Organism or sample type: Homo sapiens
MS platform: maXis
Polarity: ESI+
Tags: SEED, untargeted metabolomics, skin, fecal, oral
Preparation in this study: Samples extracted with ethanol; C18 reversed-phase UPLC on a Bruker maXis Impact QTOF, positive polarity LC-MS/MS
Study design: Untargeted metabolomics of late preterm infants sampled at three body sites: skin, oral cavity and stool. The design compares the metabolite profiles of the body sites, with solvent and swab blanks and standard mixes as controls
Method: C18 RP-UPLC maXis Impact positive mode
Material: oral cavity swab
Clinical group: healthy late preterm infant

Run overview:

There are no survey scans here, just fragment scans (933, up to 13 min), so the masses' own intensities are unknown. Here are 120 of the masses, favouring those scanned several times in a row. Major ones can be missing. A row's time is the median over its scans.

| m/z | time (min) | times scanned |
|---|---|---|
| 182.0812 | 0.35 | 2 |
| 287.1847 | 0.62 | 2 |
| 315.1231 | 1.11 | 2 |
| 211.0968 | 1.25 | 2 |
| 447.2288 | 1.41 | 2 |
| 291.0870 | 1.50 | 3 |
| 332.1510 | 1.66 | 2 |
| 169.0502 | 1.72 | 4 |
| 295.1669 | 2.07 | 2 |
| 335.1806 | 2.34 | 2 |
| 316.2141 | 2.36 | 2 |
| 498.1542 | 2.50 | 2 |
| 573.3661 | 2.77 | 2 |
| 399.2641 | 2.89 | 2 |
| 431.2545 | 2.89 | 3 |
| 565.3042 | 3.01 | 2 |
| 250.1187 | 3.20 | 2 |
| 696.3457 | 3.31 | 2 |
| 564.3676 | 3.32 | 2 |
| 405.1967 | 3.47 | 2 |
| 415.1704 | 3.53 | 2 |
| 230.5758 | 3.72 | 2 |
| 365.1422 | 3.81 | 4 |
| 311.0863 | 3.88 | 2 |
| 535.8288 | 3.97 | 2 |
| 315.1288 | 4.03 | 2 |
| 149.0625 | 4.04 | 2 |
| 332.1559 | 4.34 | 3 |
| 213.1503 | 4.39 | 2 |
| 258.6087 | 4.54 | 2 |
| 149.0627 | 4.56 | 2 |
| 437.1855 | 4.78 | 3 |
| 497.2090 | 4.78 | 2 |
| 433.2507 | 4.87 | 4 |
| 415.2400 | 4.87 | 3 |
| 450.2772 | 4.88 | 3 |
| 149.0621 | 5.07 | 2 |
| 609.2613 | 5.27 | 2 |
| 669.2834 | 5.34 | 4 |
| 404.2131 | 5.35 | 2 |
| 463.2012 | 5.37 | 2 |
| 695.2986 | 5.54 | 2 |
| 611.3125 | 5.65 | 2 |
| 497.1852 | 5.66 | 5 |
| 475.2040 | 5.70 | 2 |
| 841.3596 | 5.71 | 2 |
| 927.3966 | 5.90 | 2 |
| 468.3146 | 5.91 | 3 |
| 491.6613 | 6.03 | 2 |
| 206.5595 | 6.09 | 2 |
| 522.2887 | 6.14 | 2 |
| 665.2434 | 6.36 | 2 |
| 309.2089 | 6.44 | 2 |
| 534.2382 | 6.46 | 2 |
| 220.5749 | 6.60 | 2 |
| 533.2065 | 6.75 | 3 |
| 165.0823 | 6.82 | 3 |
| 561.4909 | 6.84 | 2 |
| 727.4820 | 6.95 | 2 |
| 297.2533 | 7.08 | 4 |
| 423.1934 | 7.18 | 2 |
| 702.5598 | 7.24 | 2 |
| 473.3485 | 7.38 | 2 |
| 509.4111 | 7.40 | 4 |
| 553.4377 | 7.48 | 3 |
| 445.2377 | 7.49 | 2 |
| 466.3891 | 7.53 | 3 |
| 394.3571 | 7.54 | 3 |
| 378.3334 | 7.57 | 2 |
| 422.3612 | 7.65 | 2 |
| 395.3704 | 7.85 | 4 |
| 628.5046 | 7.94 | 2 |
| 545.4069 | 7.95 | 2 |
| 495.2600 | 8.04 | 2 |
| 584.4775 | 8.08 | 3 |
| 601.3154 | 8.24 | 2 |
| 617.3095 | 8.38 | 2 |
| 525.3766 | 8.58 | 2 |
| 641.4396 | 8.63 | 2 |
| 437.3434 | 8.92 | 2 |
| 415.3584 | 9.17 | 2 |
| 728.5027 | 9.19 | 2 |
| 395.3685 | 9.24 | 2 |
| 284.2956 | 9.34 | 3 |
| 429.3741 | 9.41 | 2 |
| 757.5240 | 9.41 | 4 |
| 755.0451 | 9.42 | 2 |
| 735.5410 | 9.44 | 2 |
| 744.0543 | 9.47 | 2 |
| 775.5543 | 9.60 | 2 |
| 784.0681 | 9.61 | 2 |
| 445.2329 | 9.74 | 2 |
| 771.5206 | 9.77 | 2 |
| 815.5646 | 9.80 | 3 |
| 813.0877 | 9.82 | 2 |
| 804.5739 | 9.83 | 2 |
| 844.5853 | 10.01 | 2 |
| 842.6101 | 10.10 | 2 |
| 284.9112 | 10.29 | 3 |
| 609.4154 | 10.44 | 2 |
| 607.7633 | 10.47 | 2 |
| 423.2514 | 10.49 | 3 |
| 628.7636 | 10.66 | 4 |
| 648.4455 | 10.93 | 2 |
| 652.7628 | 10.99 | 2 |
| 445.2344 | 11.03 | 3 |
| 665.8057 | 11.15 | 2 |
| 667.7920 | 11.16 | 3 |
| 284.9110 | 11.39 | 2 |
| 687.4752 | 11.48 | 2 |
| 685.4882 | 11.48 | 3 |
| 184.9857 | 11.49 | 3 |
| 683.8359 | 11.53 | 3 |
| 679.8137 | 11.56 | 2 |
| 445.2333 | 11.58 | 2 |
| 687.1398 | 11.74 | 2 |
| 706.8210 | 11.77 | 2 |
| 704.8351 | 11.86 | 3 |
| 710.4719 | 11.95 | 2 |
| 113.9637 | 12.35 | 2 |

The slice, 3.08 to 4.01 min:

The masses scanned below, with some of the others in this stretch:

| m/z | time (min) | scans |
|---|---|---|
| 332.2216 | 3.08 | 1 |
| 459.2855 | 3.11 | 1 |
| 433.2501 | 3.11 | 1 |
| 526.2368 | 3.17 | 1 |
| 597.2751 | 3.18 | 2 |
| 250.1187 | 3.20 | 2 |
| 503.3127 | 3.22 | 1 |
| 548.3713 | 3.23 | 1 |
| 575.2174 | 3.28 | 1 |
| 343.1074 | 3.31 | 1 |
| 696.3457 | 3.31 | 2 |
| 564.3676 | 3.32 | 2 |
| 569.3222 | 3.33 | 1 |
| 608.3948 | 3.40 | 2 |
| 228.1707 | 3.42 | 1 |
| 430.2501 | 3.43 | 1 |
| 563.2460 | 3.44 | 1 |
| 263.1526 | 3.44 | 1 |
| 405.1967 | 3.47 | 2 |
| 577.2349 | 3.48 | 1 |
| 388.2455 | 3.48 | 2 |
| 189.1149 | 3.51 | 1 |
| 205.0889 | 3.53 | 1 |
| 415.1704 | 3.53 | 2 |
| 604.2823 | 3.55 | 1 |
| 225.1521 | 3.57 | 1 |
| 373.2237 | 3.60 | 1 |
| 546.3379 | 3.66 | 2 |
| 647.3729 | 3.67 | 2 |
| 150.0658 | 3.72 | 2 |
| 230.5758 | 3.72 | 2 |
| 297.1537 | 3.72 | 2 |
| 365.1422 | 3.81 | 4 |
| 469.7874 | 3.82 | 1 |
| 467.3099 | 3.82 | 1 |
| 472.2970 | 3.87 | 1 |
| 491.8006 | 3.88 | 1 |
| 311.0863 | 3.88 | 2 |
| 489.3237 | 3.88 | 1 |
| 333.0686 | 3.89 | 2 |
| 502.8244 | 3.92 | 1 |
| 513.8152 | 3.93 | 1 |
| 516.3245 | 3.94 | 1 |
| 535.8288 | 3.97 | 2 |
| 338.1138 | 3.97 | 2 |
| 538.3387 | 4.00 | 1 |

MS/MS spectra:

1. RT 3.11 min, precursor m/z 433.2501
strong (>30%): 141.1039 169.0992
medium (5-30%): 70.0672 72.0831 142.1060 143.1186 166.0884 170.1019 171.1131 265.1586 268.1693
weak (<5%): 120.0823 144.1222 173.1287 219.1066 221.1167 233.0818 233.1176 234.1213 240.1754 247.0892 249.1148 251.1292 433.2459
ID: Ion C22H33N4O5+, likely [M+H]+ of C22H32N4O5; structure open. Likely class: Polypeptides.
Assigned peaks:
- m/z 433.2459 C22H33N4O5+ (precursor)
- m/z 171.1131 C8H15N2O2+
- m/z 169.0992 C8H13N2O2+
- m/z 166.0884 C9H12NO2+
- m/z 143.1186 C7H15N2O+
- m/z 141.1039 C7H13N2O+
- m/z 120.0823 C8H10N+
- m/z 70.0672 C4H8N+
Ranked candidates for C22H32N4O5 [M+H]+:
- CC(NC(=O)C1CCCN1)C(=O)NC(C(=O)NC(Cc1ccccc1)C(=O)O)C(C)C (in silico): 0.22
- other: 0.78

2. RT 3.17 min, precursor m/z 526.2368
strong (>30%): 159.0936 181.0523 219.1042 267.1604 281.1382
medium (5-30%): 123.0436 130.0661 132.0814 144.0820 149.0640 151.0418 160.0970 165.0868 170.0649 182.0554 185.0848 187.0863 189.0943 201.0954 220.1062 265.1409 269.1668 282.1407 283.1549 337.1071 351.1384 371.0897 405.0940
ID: Best ion formula, uncertain: C26H32N5O7+. This scan alone may not settle the call.
Assigned peaks:
- m/z 265.1409 C10H21N2O6+
- m/z 219.1042 C13H15O3+
- m/z 187.0863 C11H11N2O+
- m/z 165.0868 C5H13N2O4+
- m/z 159.0936 C10H11N2+
- m/z 144.0820 C10H10N+
- m/z 132.0814 C9H10N+
- m/z 130.0661 C9H8N+
- m/z 123.0436 C7H7O2+

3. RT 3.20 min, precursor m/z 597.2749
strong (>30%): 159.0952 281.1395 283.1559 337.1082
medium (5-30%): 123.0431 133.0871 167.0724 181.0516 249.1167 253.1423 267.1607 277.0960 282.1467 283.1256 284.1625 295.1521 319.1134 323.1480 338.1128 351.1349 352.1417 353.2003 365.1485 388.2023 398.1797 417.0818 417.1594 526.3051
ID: Best ion formula, uncertain: C29H37N6O8+. This scan alone may not settle the call.
Assigned peaks:
- m/z 417.0818 C16H13N6O8+
- m/z 249.1167 C15H13N4+
- m/z 167.0724 C9H11O3+

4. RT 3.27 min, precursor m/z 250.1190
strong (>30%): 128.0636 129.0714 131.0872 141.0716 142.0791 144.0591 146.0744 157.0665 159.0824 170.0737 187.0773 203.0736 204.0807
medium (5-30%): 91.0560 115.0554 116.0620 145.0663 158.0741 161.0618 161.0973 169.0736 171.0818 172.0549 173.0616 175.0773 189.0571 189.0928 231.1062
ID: Composition C14H17O4+; not identified further. What was isolated is the M+1 isotope of that ion.

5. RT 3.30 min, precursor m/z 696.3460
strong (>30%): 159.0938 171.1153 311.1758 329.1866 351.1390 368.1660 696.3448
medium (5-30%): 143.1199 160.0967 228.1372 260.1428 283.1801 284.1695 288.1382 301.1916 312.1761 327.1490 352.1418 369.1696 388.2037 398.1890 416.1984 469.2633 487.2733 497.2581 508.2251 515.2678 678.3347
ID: Tentatively CC(NC(=O)C(N)C(C)C)C(=O)NCC(=O)NC(C(=O)NC(Cc1c[nH]c2ccccc12)C(=O)NC(Cc1ccc(O)cc1)C(=O)O)C(C)O or a related isomer (C34H45N7O9, [M+H]+). Likely class: Polypeptides.
Assigned peaks:
- m/z 696.3448 C34H46N7O9+ (precursor)
- m/z 678.3347 C34H44N7O8+ (loss of H2O)
- m/z 171.1153 C8H15N2O2+
- m/z 159.0938 C10H11N2+
- m/z 143.1199 C7H15N2O+
Ranked candidates for C34H45N7O9 [M+H]+:
- CC(NC(=O)C(N)C(C)C)C(=O)NCC(=O)NC(C(=O)NC(Cc1c[nH]c2ccccc12)C(=O)NC(Cc1ccc(O)cc1)C(=O)O)C(C)O: 0.41
- other: 0.59

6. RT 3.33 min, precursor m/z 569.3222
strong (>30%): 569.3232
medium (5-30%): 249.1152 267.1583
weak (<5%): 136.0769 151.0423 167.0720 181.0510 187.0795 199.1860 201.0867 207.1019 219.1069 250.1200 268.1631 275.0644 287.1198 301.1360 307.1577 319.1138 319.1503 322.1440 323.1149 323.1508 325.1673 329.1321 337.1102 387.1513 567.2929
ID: [M+Na]+ of C24H50O13, probably dodecaethylene glycol, OCCOCCOCCOCCOCCOCCOCCOCCOCCOCCOCCOCCO. This ion alone may not settle the call.
Assigned peaks:
- m/z 569.3232 C24H50NaO13+ (precursor)
- m/z 387.1513 C14H27O12+
- m/z 337.1102 C11H22NaO10+
- m/z 307.1577 C17H23O5+
- m/z 275.0644 C7H15O11+
- m/z 249.1152 C14H17O4+
- m/z 181.0510 C9H9O4+
- m/z 167.0720 C9H11O3+

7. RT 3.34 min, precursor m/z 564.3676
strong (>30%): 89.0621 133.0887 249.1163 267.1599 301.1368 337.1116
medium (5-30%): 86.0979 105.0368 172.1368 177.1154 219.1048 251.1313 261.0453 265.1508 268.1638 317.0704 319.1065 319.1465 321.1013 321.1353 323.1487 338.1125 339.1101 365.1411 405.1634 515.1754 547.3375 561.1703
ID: Appears at about the same time as scan 6, and together they fit one molecule, C24H50O13, as [M+Na]+ there and [M+NH4]+ here. So this ion is probably C24H54NO13+.
Assigned peaks:
- m/z 547.3375 C24H51O13+ (loss of NH3)
- m/z 321.1013 C9H21O12+
- m/z 267.1599 C15H23O4+
- m/z 261.0453 C6H13O11+

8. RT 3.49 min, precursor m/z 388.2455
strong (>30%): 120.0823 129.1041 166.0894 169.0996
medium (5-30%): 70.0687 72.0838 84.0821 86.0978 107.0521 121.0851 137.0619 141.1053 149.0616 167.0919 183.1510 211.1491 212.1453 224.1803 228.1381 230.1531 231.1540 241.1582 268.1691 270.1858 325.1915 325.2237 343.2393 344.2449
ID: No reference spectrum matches. Tentative formulas, best first: C18H34N3O6+ 0.10. Small ions: 86.0978 C5H12N+, 84.0821 C5H10N+.

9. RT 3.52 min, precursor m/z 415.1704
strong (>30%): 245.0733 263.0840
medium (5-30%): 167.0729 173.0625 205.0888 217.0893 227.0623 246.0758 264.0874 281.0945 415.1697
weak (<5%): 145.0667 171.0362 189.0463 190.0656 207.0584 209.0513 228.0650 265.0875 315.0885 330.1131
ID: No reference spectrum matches. Tentative formulas, best first: C22H27N2O4S+ 0.32.

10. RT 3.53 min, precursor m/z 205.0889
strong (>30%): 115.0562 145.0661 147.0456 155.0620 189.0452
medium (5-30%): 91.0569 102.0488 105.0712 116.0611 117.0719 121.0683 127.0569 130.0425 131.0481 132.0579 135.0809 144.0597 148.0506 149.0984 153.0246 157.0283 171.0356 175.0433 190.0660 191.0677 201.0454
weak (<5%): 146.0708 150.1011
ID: Composition C12H13O3+; not identified further.
Assigned peaks:
- m/z 149.0984 C10H13O+ (loss of C2O2)
- m/z 147.0456 C9H7O2+ (loss of C3H6O)
- m/z 145.0661 C10H9O+ (loss of C2H4O2)
- m/z 135.0809 C9H11O+ (loss of C3H2O2)
- m/z 131.0481 C9H7O+ (loss of C3H6O2)
- m/z 117.0719 C9H9+ (loss of C3H4O3)
- m/z 115.0562 C9H7+ (loss of C3H6O3)
- m/z 105.0712 C8H9+

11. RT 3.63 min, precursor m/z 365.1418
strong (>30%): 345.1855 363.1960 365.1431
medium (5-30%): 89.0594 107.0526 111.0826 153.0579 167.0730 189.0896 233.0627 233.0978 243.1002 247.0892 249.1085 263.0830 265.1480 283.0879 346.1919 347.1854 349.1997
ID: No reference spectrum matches. Formula: undetermined. Mass differences fit C5H8O4 to 233.0978. Small ions: 111.0826 C7H11O+, 89.0594 C4H9O2+.

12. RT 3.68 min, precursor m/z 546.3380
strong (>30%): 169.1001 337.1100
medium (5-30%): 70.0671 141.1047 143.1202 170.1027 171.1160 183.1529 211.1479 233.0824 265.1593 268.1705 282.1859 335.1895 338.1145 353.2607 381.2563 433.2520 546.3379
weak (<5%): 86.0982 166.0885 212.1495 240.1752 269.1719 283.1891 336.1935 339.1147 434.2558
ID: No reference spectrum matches. Tentative formulas, best first: C30H48N3O4S+ 0.09. Small ions: 143.1202 C7H15N2O+, 141.1047 C7H13N2O+, 70.0671 C4H8N+.

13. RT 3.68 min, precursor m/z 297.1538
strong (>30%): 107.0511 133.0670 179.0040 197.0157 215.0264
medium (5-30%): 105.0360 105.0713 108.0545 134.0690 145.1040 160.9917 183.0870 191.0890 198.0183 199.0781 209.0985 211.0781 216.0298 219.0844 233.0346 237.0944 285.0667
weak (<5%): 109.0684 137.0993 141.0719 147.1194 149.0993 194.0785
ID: Likely metal adduct ion. This scan alone may not settle the call.

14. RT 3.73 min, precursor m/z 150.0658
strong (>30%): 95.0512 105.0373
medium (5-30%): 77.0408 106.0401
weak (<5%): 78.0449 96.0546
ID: Ion C7H8N3O+, likely [M+H]+ of C7H7N3O; structure open. Much of the strong signal is not assigned to this ion.

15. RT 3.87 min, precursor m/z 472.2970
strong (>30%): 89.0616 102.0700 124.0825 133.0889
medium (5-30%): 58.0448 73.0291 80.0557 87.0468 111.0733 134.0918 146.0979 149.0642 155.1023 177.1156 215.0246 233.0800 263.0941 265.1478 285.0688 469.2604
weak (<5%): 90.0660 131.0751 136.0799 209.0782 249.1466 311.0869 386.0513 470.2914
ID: Best ion formula, uncertain: C24H42NO8+. This scan alone may not settle the call.
Assigned peaks:
- m/z 233.0800 C13H13O4+
- m/z 146.0979 C10H12N+
- m/z 89.0616 C4H9O2+
- m/z 73.0291 C3H5O2+

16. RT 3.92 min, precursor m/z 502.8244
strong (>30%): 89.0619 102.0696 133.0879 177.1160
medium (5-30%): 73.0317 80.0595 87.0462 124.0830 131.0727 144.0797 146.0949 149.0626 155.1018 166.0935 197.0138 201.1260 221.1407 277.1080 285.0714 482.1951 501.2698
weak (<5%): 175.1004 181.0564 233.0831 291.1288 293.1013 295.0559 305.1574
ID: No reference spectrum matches. Formula: undetermined. Small ions: 89.0619 C4H9O2+, 87.0462 C4H7O2+.

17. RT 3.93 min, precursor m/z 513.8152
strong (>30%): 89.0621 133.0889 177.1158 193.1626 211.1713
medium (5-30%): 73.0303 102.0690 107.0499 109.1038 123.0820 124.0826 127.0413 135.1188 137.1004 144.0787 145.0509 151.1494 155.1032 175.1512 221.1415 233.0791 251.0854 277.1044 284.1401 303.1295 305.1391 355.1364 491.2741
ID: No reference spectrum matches. Formula: undetermined. Small ions: 151.1494 C11H19+, 135.1188 C10H15+, 73.0303 C3H5O2+.

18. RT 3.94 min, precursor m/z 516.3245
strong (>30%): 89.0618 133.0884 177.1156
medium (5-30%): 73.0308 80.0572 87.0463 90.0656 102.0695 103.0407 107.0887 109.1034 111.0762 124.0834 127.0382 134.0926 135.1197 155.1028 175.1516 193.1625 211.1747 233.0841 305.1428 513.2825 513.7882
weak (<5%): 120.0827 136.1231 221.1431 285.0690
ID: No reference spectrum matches. Formula: undetermined. Small ions: 109.1034 C8H13+, 89.0618 C4H9O2+, 87.0463 C4H7O2+.

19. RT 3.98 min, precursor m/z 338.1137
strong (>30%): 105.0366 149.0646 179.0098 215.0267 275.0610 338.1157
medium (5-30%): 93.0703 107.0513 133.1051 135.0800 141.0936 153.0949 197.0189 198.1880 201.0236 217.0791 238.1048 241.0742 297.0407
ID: Precursor ion composition C16H18F2N3OS+; no structure assigned.
Assigned peaks:
- m/z 338.1157 C16H18F2N3OS+ (precursor)
- m/z 215.0267 C11H7N2OS+
- m/z 135.0800 C9H11O+
- m/z 105.0366 C4H9OS+

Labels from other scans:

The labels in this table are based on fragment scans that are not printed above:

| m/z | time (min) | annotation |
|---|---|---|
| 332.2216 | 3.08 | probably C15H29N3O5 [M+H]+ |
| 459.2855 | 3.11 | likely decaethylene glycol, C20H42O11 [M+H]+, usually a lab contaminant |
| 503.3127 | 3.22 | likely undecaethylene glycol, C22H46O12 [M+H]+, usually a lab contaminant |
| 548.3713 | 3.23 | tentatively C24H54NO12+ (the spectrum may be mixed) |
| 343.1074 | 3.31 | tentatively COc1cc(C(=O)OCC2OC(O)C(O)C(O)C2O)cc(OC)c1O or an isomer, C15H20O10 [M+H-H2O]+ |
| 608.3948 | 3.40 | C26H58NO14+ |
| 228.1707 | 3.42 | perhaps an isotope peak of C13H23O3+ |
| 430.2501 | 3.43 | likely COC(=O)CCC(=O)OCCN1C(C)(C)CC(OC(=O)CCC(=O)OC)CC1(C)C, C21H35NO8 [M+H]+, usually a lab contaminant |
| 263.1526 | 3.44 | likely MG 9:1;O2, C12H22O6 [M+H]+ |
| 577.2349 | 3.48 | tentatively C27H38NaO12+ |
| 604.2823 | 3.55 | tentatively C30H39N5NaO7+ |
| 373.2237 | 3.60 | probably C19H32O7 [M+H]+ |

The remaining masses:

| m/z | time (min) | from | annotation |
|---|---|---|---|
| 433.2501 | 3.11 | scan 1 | probably C22H32N4O5 [M+H]+ |
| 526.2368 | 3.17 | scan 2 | tentatively C26H32N5O7+ |
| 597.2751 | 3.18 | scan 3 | tentatively C29H37N6O8+ |
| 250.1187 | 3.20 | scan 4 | perhaps an isotope peak of C14H17O4+ |
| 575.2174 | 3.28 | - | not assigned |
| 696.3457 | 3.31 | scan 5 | tentatively CC(NC(=O)C(N)C(C)C)C(=O)NCC(=O)NC(C(=O)NC(Cc1c[nH]c2ccccc12)C(=O)NC(Cc1ccc(O)cc1)C(=O)O)C(C)O or an isomer, C34H45N7O9 [M+H]+ |
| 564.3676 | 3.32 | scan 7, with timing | probably [M+NH4]+ of the molecule that gives 569.3222 (likely dodecaethylene glycol), usually a lab contaminant |
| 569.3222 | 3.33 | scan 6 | likely dodecaethylene glycol, C24H50O13 [M+Na]+, usually a lab contaminant |
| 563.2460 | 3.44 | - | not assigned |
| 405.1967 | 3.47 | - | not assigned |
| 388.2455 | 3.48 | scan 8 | not assigned |
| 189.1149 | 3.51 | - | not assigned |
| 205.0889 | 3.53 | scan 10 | C12H13O3+ |
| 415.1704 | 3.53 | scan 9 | not assigned |
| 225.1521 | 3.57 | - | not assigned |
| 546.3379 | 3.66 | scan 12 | not assigned |
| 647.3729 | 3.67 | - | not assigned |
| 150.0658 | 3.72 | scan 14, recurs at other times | probably C7H7N3O [M+H]+ (the spectrum may be mixed) (perhaps background, or a peak's tail) |
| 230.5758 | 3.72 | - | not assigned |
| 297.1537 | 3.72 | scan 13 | probably a metal adduct ion |
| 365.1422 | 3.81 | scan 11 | not assigned |
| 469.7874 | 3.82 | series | probably an ethoxylated polymer, one of a series 44.026 Da apart in neutral mass |
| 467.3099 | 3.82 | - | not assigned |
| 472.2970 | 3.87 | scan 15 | tentatively C24H42NO8+, in a PEG-type series, so probably a contaminant |
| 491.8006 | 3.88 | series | probably an ethoxylated polymer, one of a series 44.026 Da apart in neutral mass |
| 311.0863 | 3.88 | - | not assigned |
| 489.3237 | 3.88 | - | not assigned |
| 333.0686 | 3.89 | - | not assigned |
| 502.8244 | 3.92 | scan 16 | not assigned |
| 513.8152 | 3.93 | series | probably an ethoxylated polymer, one of a series 44.026 Da apart in neutral mass |
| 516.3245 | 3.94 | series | probably an ethoxylated polymer, one of a series 44.026 Da apart in neutral mass |
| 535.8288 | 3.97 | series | probably an ethoxylated polymer, one of a series 44.026 Da apart in neutral mass |
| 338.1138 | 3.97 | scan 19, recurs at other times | C16H18F2N3OS+ (perhaps background, or a peak's tail) |
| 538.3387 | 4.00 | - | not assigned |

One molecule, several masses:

- At 3.33 min, 2 masses probably come from one molecule, likely dodecaethylene glycol (C24H50O13), usually a lab contaminant: 569.3222 [M+Na]+ and 564.3676 [M+NH4]+.